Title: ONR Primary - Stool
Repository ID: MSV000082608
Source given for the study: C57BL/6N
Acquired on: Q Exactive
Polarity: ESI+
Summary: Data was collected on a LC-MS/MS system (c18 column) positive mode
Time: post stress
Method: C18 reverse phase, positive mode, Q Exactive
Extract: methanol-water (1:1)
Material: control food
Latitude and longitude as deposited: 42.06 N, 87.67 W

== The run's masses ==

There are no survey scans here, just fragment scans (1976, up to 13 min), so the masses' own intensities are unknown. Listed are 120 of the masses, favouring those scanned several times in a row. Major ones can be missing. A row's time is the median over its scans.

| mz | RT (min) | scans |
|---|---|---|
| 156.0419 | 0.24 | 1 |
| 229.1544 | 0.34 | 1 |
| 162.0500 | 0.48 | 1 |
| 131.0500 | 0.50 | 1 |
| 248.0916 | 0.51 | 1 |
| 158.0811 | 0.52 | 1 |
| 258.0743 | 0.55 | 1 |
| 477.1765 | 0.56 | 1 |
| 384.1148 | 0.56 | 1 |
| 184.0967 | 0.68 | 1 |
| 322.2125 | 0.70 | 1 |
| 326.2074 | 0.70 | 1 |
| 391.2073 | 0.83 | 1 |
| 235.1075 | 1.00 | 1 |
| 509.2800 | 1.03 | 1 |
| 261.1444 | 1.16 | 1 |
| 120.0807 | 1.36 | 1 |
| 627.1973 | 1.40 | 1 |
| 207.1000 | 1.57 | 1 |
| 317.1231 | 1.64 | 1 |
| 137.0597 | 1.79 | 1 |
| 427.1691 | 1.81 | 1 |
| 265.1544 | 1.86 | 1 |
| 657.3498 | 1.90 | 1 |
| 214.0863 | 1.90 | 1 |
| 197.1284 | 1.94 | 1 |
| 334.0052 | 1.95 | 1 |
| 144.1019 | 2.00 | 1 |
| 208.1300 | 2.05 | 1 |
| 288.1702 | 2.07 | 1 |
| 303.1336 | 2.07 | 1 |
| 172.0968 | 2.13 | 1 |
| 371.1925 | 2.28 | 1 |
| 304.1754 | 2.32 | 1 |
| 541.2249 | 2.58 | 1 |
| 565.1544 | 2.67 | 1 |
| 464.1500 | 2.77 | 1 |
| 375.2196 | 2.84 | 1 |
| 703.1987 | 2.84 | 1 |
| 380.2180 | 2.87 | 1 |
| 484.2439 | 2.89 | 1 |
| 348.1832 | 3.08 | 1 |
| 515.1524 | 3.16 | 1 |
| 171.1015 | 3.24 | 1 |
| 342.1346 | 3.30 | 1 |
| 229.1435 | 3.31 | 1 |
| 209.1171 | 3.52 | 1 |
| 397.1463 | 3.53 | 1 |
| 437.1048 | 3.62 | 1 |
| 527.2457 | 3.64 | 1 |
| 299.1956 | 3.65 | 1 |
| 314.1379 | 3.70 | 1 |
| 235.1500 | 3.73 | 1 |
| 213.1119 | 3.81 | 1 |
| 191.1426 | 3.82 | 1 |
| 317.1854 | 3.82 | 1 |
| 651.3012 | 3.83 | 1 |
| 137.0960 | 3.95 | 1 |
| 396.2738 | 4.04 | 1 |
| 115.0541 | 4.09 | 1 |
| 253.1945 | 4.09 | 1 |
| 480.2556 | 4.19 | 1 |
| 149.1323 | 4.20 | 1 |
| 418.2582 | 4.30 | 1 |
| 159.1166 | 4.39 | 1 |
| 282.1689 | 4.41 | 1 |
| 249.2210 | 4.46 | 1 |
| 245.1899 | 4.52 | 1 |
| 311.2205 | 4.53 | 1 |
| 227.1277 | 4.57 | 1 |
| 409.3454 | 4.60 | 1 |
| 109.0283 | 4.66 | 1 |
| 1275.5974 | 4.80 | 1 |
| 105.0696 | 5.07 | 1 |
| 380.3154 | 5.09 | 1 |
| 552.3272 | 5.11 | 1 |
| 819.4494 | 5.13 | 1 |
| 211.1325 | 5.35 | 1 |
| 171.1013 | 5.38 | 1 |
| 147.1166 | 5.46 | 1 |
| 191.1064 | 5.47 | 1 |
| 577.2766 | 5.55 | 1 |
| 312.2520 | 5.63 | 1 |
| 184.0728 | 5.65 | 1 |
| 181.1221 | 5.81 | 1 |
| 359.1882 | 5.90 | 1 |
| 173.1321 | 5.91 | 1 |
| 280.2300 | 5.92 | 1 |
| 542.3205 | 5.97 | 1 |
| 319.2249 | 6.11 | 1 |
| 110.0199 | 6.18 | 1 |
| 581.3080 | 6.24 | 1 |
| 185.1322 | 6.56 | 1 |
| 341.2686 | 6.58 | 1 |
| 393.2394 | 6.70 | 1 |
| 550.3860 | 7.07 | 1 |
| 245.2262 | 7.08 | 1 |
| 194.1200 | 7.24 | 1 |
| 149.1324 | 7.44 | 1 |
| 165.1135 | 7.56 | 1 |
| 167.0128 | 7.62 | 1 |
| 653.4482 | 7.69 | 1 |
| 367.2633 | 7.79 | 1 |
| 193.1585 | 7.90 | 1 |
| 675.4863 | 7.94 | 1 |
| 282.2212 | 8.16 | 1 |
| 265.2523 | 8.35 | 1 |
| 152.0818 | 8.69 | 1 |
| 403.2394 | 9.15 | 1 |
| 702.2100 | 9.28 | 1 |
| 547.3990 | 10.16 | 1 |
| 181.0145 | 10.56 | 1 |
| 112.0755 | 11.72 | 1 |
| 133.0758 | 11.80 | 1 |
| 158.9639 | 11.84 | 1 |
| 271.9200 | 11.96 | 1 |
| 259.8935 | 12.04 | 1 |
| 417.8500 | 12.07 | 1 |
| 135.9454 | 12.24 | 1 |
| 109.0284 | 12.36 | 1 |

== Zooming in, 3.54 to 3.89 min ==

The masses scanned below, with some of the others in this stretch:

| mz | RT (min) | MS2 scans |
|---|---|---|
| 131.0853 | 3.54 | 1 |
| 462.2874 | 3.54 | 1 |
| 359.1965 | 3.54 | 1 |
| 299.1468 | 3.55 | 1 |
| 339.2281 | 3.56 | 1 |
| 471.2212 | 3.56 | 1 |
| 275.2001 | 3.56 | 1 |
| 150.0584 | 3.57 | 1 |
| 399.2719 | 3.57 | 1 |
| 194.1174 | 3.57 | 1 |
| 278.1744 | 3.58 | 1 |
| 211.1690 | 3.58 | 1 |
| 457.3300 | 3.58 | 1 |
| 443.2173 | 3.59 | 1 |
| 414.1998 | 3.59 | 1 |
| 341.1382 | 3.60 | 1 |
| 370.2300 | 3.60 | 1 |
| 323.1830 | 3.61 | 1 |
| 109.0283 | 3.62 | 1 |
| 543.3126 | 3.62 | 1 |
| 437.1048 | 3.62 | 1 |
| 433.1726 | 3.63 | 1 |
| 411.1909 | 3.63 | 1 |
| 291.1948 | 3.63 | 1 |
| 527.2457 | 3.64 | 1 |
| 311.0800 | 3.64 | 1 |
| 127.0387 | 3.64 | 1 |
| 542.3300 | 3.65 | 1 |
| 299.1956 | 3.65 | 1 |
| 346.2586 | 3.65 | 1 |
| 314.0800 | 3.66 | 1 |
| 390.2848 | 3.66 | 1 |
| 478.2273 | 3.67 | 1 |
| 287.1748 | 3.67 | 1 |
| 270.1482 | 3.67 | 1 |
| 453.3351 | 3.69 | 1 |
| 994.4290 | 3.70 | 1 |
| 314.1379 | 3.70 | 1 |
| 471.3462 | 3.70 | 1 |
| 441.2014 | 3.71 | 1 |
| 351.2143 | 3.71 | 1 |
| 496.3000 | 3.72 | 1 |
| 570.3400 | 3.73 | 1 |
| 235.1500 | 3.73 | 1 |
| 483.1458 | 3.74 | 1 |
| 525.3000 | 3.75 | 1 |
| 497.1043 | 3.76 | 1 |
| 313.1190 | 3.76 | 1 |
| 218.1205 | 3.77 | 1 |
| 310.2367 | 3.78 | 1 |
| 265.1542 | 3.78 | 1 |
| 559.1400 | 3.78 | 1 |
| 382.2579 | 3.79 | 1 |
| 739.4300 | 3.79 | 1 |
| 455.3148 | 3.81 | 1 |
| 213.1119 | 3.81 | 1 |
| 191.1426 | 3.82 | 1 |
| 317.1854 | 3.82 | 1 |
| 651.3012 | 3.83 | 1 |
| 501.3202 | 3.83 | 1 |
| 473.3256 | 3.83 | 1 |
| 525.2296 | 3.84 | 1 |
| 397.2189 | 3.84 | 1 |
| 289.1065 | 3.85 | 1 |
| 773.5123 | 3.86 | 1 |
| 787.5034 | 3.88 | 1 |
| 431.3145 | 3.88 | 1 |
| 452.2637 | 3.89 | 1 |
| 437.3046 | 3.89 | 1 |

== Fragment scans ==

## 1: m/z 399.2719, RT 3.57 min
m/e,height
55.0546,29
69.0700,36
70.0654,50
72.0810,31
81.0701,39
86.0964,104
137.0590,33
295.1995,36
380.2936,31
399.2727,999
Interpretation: By mass alone: 86.0964 C5H12N+, 81.0701 C6H9+, 72.0810 C4H10N+, 70.0654 C4H8N+, 69.0700 C5H9+, 55.0546 C4H7+.

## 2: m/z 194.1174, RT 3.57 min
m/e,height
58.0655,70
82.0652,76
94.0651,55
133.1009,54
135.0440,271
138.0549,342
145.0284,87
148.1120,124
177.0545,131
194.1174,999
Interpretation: Likely formula C11H15NO2 ([M+H]+, ion C11H16NO2+).
Possible structures for C11H15NO2 [M+H]+ (probability):
Isobutamben, CC(C)COC(=O)c1ccc(N)cc1, p=0.15
not listed, p=0.85
Assigned peaks:
194.1174 C11H16NO2+ (precursor)
148.1120 C10H14N+ (loss of CH2O2)
138.0549 C7H8NO2+ (loss of C4H8)
135.0440 C8H7O2+ (loss of C3H9N)
133.1009 C10H13+ (loss of CH3NO2)
94.0651 C6H8N+
82.0652 C5H8N+
58.0655 C3H8N+

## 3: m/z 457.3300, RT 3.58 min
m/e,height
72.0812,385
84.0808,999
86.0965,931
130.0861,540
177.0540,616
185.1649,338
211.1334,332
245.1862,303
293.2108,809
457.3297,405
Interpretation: By mass alone: 130.0861 C6H12NO2+, 86.0965 C5H12N+, 84.0808 C5H10N+, 72.0812 C4H10N+.

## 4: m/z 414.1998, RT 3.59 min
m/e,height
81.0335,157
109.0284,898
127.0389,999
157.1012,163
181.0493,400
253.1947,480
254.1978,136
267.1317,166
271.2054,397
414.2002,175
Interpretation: Ion formula probably C20H29N3NaO5+. This scan alone may not settle the call.
Assigned peaks:
414.2002 C20H29N3NaO5+ (precursor)
271.2054 C19H27O+
267.1317 C11H20N2NaO4+
253.1947 C19H25+
181.0493 C9H9O4+
157.1012 C12H13+
127.0389 C6H7O3+
109.0284 C6H5O2+
81.0335 C5H5O+

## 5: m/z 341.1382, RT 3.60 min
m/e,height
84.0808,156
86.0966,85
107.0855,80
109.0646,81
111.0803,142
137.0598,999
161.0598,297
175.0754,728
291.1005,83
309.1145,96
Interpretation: By mass alone: 111.0803 C7H11O+, 109.0646 C7H9O+, 107.0855 C8H11+, 86.0966 C5H12N+, 84.0808 C5H10N+. Formula candidates: C12H25N2O7S+, score 0.21.

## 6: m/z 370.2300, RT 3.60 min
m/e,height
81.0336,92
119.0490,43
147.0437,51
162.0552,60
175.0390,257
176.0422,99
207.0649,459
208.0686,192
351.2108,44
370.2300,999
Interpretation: By mass alone: 81.0336 C5H5O+.

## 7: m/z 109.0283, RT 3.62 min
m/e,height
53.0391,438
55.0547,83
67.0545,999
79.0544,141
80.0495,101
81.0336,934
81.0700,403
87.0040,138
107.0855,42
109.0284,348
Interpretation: Composition C6H5O2+; not identified further.

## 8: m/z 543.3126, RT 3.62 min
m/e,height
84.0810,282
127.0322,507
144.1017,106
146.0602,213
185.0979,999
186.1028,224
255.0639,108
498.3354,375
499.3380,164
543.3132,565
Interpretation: By mass alone: 144.1017 C7H14NO2+, 84.0810 C5H10N+.

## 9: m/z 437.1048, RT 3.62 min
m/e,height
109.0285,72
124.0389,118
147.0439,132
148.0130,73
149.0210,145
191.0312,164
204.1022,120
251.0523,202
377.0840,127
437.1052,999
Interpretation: Precursor loses C2H4O2 to 377.0840. By mass alone: 124.0389 C6H6NO2+, 109.0285 C6H5O2+.

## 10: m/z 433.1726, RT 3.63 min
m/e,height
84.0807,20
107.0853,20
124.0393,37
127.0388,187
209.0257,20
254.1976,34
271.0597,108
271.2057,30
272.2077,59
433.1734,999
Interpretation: Ion formula probably C23H26N2NaO5+. This scan alone may not settle the call.
Assigned peaks:
433.1734 C23H26N2NaO5+ (precursor)
271.0597 C15H11O5+
127.0388 C6H7O3+
124.0393 C6H6NO2+
107.0853 C8H11+
84.0807 C5H10N+

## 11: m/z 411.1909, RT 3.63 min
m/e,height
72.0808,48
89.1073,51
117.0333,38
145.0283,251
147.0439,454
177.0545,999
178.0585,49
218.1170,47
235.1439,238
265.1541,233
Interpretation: Likely COc1cc(C=CC(=O)NCCCCNC(=O)C=Cc2ccc(O)cc2)ccc1O (C23H26N2O5, [M+H]+). Likely class: Cinnamic acids and derivatives.
Possible structures for C23H26N2O5 [M+H]+ (probability):
COc1cc(C=CC(=O)NCCCCNC(=O)C=Cc2ccc(O)cc2)ccc1O, p=0.73
Coumaroyl feruloylputrescine, COc1cc(C=CC(=O)N(CCCCN)C(=O)C=Cc2ccc(O)cc2)ccc1O, p=0.04
not listed, p=0.23
Assigned peaks:
265.1541 C14H21N2O3+
235.1439 C13H19N2O2+ from *NCCCCNC(=O)C=Cc1ccc(O)cc1
218.1170 C13H16NO2+ from *CCCCNC(=O)C=Cc1ccc(O)cc1
177.0545 C10H9O3+ feruloyl acylium
147.0439 C9H7O2+ coumaroyl acylium
145.0283 C9H5O2+
89.1073 C4H13N2+
72.0808 C4H10N+

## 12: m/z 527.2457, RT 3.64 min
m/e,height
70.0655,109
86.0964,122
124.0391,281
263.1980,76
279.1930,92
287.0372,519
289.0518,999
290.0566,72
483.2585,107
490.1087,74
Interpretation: By mass alone: 124.0391 C6H6NO2+, 86.0964 C5H12N+, 70.0655 C4H8N+.

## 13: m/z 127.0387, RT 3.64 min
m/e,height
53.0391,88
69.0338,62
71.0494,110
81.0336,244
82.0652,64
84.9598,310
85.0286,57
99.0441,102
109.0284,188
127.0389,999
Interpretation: Composition C6H7O3+; not identified further.
Assigned peaks:
127.0389 C6H7O3+ (precursor)
109.0284 C6H5O2+ (loss of H2O)
99.0441 C5H7O2+ (loss of CO)
85.0286 C4H5O2+ (loss of C2H2O)
81.0336 C5H5O+ (loss of CH2O2)
71.0494 C4H7O+ (loss of C2O2)
69.0338 C4H5O+ (loss of C2H2O2)
53.0391 C4H5+ (loss of C2H2O3)

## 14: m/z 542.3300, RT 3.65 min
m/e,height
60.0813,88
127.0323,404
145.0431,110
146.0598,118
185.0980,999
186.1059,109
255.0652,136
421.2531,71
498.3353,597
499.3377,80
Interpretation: By mass alone: 60.0813 C3H10N+.

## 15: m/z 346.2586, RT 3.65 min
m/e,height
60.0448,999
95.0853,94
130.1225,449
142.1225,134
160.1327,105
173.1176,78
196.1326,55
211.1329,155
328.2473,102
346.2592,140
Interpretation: Likely formula C18H35NO5 ([M+H]+, ion C18H36NO5+). This scan alone may not settle the call.
Assigned peaks:
346.2592 C18H36NO5+ (precursor)
328.2473 C18H34NO4+ (loss of H2O)
173.1176 C9H17O3+
160.1327 C8H18NO2+
142.1225 C8H16NO+
130.1225 C7H16NO+
95.0853 C7H11+
60.0448 C2H6NO+

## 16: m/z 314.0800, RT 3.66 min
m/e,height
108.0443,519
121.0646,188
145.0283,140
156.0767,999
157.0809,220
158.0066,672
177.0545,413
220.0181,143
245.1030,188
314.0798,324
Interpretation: By mass alone: 156.0767 C6H10N3O2+, 121.0646 C8H9O+, 108.0443 C6H6NO+.

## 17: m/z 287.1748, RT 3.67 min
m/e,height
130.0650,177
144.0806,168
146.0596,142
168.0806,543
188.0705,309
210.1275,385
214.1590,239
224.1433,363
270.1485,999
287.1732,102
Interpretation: Likely CCCCCC1NC(C(=O)O)Cc2c1[nH]c1ccccc21 (C17H22N2O2, [M+H]+).
Possible structures for C17H22N2O2 [M+H]+ (probability):
CCCCCC1NC(C(=O)O)Cc2c1[nH]c1ccccc21, p=0.70
not listed, p=0.30
Assigned peaks:
287.1732 C17H23N2O2+ (precursor)
270.1485 C17H20NO2+ (loss of NH3)
224.1433 C16H18N+ (loss of CH5NO2)
214.1590 C15H20N+ (loss of C2H3NO2)
210.1275 C15H16N+ (loss of C2H7NO2)
188.0705 C11H10NO2+ (loss of C6H13N)
168.0806 C12H10N+
146.0596 C9H8NO+
144.0806 C10H10N+
130.0650 C9H8N+ indolylmethyl (quinolinium)

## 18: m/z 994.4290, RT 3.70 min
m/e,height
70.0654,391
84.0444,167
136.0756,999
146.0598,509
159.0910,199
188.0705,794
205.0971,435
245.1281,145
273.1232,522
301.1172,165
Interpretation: By mass alone: 159.0910 C10H11N2+, 136.0756 C8H10NO+, 84.0444 C4H6NO+, 70.0654 C4H8N+.

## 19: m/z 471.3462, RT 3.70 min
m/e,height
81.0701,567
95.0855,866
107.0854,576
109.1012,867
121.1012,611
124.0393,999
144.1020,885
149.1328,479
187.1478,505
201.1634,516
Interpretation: By mass alone: 149.1328 C11H17+, 144.1020 C7H14NO2+, 124.0393 C6H6NO2+, 121.1012 C9H13+, 109.1012 C8H13+, 107.0854 C8H11+, 95.0855 C7H11+, 81.0701 C6H9+.

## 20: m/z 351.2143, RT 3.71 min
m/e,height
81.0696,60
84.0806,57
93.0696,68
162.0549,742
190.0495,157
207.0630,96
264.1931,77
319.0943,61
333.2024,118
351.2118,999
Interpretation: By mass alone: 93.0696 C7H9+, 84.0806 C5H10N+, 81.0696 C6H9+.

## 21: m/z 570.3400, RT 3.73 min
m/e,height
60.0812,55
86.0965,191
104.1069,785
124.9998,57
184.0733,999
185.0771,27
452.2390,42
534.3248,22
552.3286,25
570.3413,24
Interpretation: Tentatively the lipid LPC 18:1;O3 (C26H52NO10P, [M+H]+).
Assigned peaks:
570.3413 C26H53NO10P+ (precursor)
452.2390 C20H39NO8P+
184.0733 C5H15NO4P+
124.9998 C2H6O4P+
104.1069 C5H14NO+
86.0965 C5H12N+
60.0812 C3H10N+

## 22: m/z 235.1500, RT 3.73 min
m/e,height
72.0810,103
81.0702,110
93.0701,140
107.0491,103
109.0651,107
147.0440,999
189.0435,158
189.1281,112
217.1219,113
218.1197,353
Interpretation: By mass alone: 93.0701 C7H9+, 81.0702 C6H9+.

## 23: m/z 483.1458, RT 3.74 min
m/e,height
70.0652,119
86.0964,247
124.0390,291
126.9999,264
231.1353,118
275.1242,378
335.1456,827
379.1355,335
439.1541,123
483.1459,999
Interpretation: By mass alone: 124.0390 C6H6NO2+, 86.0964 C5H12N+, 70.0652 C4H8N+.

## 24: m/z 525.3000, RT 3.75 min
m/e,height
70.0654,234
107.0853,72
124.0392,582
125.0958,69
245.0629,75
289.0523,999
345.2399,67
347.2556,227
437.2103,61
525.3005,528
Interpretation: By mass alone: 125.0958 C8H13O+, 124.0392 C6H6NO2+, 107.0853 C8H11+, 70.0654 C4H8N+.

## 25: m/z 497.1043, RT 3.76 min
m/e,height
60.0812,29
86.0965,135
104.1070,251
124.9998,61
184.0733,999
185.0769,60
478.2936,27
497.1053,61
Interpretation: By mass alone: 104.1070 C5H14NO+, 86.0965 C5H12N+.

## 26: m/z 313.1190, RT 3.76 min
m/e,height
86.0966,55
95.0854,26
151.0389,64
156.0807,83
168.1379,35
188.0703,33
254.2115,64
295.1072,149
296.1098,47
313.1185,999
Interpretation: Formula candidates: C17H17N2O4+, score 0.60. Top candidate: [M+H]+ of C17H16N2O4. If C17H17N2O4+: peaks explained: 295.1072 C17H15N2O3+, 188.0703 C11H10NO2+, 156.0807 C11H10N+, 151.0389 C8H7O3+, 95.0854 C7H11+.

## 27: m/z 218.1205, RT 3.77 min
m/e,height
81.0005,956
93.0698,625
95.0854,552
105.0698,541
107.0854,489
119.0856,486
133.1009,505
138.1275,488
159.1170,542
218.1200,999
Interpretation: Ion formula probably C10H20NO2S+.
Possible structures for C10H19NO2S [M+H]+ (probability):
9-methylsulfonylnonanenitrile, CS(=O)(=O)CCCCCCCCC#N, p=0.44
not listed, p=0.56
Assigned peaks:
218.1200 C10H20NO2S+ (precursor)
138.1275 C9H16N+ (loss of CH4O2S)
133.1009 C10H13+
119.0856 C9H11+
107.0854 C8H11+
105.0698 C8H9+
95.0854 C7H11+
93.0698 C7H9+
81.0005 CH5O2S+

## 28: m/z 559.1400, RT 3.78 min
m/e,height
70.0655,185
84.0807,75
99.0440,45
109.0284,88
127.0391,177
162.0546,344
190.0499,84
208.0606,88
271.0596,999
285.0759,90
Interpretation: Formula candidates: C22H27N2O15+, score 0.56. If C22H27N2O15+: assigned product ions: 285.0759 C16H13O5+, 271.0596 C15H11O5+, 208.0606 C10H10NO4+, 190.0499 C10H8NO3+, 162.0546 C9H8NO2+, 127.0391 C6H7O3+, 109.0284 C6H5O2+, 99.0440 C5H7O2+, 84.0807 C5H10N+, 70.0655 C4H8N+.

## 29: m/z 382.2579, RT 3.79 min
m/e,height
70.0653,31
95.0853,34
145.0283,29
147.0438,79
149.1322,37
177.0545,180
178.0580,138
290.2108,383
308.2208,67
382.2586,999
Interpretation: Ion formula probably C21H36NO5+.
Assigned peaks:
382.2586 C21H36NO5+ (precursor)
308.2208 C18H30NO3+ (loss of C3H6O2)
290.2108 C18H28NO2+ (loss of C3H8O3)
177.0545 C10H9O3+
149.1322 C11H17+
147.0438 C9H7O2+
145.0283 C9H5O2+
95.0853 C7H11+
70.0653 C4H8N+

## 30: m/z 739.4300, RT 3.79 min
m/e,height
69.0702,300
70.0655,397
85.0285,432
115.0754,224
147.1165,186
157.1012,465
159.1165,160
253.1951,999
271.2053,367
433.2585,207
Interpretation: By mass alone: 159.1165 C12H15+, 157.1012 C12H13+, 147.1165 C11H15+, 115.0754 C6H11O2+, 85.0285 C4H5O2+, 70.0655 C4H8N+, 69.0702 C5H9+. Formula candidates: C45H59N2O7+, score 0.12.

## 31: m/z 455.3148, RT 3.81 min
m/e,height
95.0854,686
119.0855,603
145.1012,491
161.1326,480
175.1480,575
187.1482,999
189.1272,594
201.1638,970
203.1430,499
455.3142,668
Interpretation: By mass alone: 161.1326 C12H17+, 145.1012 C11H13+, 119.0855 C9H11+, 95.0854 C7H11+.

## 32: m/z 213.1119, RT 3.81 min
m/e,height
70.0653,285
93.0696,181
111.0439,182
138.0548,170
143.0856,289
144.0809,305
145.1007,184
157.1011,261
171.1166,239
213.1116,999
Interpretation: By mass alone: 145.1007 C11H13+, 144.0809 C10H10N+, 138.0548 C7H8NO2+, 111.0439 C6H7O2+, 93.0696 C7H9+, 70.0653 C4H8N+.

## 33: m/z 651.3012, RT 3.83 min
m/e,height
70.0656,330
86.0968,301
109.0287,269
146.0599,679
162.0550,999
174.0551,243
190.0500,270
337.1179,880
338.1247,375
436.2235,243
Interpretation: Ion formula probably C34H43N4O9+. Another ion of the same compound would help confirm this.
Assigned peaks:
436.2235 C25H30N3O4+
338.1247 C19H18N2O4+•
337.1179 C19H17N2O4+
190.0500 C10H8NO3+
174.0551 C10H8NO2+
162.0550 C9H8NO2+
146.0599 C9H8NO+
109.0287 C6H5O2+
86.0968 C5H12N+
70.0656 C4H8N+

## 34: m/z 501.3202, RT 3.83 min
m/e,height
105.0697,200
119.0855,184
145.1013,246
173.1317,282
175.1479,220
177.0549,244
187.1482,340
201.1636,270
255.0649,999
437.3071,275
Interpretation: Composition C30H45O6+; not identified further.
Assigned peaks:
255.0649 C15H11O4+
201.1636 C15H21+
187.1482 C14H19+
177.0549 C10H9O3+
175.1479 C13H19+
173.1317 C13H17+
145.1013 C11H13+
119.0855 C9H11+
105.0697 C8H9+

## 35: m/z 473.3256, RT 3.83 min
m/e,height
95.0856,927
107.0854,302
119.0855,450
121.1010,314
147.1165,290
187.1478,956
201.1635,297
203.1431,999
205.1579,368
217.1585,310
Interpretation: By mass alone: 147.1165 C11H15+, 121.1010 C9H13+, 119.0855 C9H11+, 107.0854 C8H11+, 95.0856 C7H11+.

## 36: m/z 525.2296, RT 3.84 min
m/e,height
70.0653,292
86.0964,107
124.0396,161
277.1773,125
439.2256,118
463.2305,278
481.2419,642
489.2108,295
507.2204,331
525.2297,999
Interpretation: Precursor loses H2O to 507.2204. By mass alone: 124.0396 C6H6NO2+, 86.0964 C5H12N+, 70.0653 C4H8N+.

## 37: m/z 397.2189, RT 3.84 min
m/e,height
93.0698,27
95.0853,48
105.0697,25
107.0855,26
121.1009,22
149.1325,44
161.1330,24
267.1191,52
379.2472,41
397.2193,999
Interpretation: By mass alone: 161.1330 C12H17+, 149.1325 C11H17+, 121.1009 C9H13+, 107.0855 C8H11+, 105.0697 C8H9+, 95.0853 C7H11+, 93.0698 C7H9+.

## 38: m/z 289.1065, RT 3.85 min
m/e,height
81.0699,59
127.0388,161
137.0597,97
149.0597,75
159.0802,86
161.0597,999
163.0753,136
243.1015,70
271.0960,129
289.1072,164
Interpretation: Composition C16H17O5+; not identified further.
Possible structures for C16H16O5 [M+H]+ (probability):
1,11b-Dihydro-11b-hydroxymedicarpin, COc1ccc2c(c1)OC1C2COC2=CC(=O)CCC21O, p=0.15
7,2'-Dihydroxy-4'-methoxyisoflavanol, COc1ccc(C2COc3cc(O)ccc3C2O)c(O)c1, p=0.03
not listed, p=0.82
Assigned peaks:
289.1072 C16H17O5+ (precursor)
271.0960 C16H15O4+ (loss of H2O)
243.1015 C15H15O3+ (loss of CH2O2)
163.0753 C10H11O2+
161.0597 C10H9O2+
159.0802 C11H11O+
149.0597 C9H9O2+
137.0597 C8H9O2+
127.0388 C6H7O3+
81.0699 C6H9+

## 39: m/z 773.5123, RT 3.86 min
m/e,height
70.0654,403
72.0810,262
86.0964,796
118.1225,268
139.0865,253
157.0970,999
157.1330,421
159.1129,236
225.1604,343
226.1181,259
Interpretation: Ion formula probably C36H69N8O10+.
Assigned peaks:
226.1181 C10H16N3O3+
225.1604 C12H21N2O2+
159.1129 C7H15N2O2+
157.1330 C8H17N2O+
157.0970 C7H13N2O2+
139.0865 C7H11N2O+
118.1225 C6H16NO+
86.0964 C5H12N+
72.0810 C4H10N+
70.0654 C4H8N+

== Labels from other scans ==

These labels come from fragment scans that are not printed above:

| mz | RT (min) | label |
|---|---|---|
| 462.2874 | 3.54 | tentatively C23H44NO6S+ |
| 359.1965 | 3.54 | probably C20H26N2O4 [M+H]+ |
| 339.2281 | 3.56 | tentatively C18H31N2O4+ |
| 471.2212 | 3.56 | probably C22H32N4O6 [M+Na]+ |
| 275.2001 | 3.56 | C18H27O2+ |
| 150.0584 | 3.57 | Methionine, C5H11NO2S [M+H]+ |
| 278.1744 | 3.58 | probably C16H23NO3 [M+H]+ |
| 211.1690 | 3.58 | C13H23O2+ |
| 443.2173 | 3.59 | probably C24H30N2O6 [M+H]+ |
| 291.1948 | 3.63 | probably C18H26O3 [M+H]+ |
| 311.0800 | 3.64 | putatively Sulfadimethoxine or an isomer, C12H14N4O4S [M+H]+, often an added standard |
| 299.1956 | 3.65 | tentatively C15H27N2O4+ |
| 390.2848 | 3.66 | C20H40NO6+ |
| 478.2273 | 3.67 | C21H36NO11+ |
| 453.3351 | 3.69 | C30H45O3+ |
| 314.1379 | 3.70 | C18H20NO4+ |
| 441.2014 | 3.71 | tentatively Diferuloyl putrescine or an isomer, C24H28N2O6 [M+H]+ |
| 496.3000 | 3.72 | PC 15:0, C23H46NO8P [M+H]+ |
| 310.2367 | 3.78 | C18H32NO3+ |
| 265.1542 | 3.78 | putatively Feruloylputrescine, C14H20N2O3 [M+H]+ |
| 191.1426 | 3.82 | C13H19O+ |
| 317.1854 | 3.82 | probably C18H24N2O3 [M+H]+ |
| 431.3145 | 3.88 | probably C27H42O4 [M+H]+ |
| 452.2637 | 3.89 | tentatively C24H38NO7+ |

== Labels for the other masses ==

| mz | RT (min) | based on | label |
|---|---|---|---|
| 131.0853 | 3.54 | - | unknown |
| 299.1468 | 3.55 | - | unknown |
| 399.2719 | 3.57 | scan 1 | unknown |
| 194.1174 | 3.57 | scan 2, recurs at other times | probably C11H15NO2 [M+H]+ (perhaps background, or a peak's tail) |
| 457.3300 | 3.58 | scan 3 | unknown |
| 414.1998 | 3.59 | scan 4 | tentatively C20H29N3NaO5+ |
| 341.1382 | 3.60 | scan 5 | unknown |
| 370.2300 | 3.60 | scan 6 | unknown |
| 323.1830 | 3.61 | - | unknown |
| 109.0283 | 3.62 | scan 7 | probably C6H5O2+ |
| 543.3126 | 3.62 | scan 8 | unknown |
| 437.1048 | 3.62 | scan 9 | unknown |
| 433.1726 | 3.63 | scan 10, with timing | probably [M+Na]+ of the molecule that gives 411.1909 (C23H26N2O5) |
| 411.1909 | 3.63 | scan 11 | likely COc1cc(C=CC(=O)NCCCCNC(=O)C=Cc2ccc(O)cc2)ccc1O, C23H26N2O5 [M+H]+ |
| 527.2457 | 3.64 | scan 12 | unknown |
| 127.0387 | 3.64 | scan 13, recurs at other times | C6H7O3+ (perhaps background, or a peak's tail) |
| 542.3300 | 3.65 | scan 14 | unknown |
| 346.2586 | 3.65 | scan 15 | probably C18H35NO5 [M+H]+ |
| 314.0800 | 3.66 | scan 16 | unknown |
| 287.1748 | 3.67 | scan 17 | likely CCCCCC1NC(C(=O)O)Cc2c1[nH]c1ccccc21, C17H22N2O2 [M+H]+ |
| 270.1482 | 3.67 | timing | probably [M+H-NH3]+ of the molecule that gives 287.1748 (likely CCCCCC1NC(C(=O)O)Cc2c1[nH]c1ccccc21) |
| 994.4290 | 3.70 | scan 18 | unknown |
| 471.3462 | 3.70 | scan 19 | unknown |
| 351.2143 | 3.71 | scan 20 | unknown |
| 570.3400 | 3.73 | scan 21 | tentatively LPC 18:1;O3, C26H52NO10P [M+H]+ |
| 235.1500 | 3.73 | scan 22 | unknown |
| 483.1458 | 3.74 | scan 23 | unknown |
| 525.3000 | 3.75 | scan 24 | unknown |
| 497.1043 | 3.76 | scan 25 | unknown |
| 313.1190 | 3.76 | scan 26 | unknown |
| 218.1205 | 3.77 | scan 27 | tentatively C10H20NO2S+ |
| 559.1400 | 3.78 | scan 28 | unknown |
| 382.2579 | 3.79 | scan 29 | tentatively C21H36NO5+ |
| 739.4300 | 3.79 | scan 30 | unknown |
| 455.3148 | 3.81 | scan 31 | unknown |
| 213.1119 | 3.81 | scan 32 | unknown |
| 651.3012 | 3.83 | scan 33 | tentatively C34H43N4O9+ |
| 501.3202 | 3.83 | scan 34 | C30H45O6+ |
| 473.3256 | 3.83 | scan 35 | unknown |
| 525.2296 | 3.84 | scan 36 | unknown |
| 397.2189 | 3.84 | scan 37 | unknown |
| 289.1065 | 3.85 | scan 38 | C16H17O5+ |
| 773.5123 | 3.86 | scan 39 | tentatively C36H69N8O10+ |
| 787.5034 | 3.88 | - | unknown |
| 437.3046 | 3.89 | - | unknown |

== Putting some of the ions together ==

- At 3.63 min, 2 masses probably come from one molecule, likely COc1cc(C=CC(=O)NCCCCNC(=O)C=Cc2ccc(O)cc2)ccc1O (C23H26N2O5): 411.1909 [M+H]+ and 433.1726 [M+Na]+.
- At 3.67 min, 2 masses probably come from one molecule, likely CCCCCC1NC(C(=O)O)Cc2c1[nH]c1ccccc21 (C17H22N2O2): 287.1748 [M+H]+ and 270.1482 [M+H-NH3]+.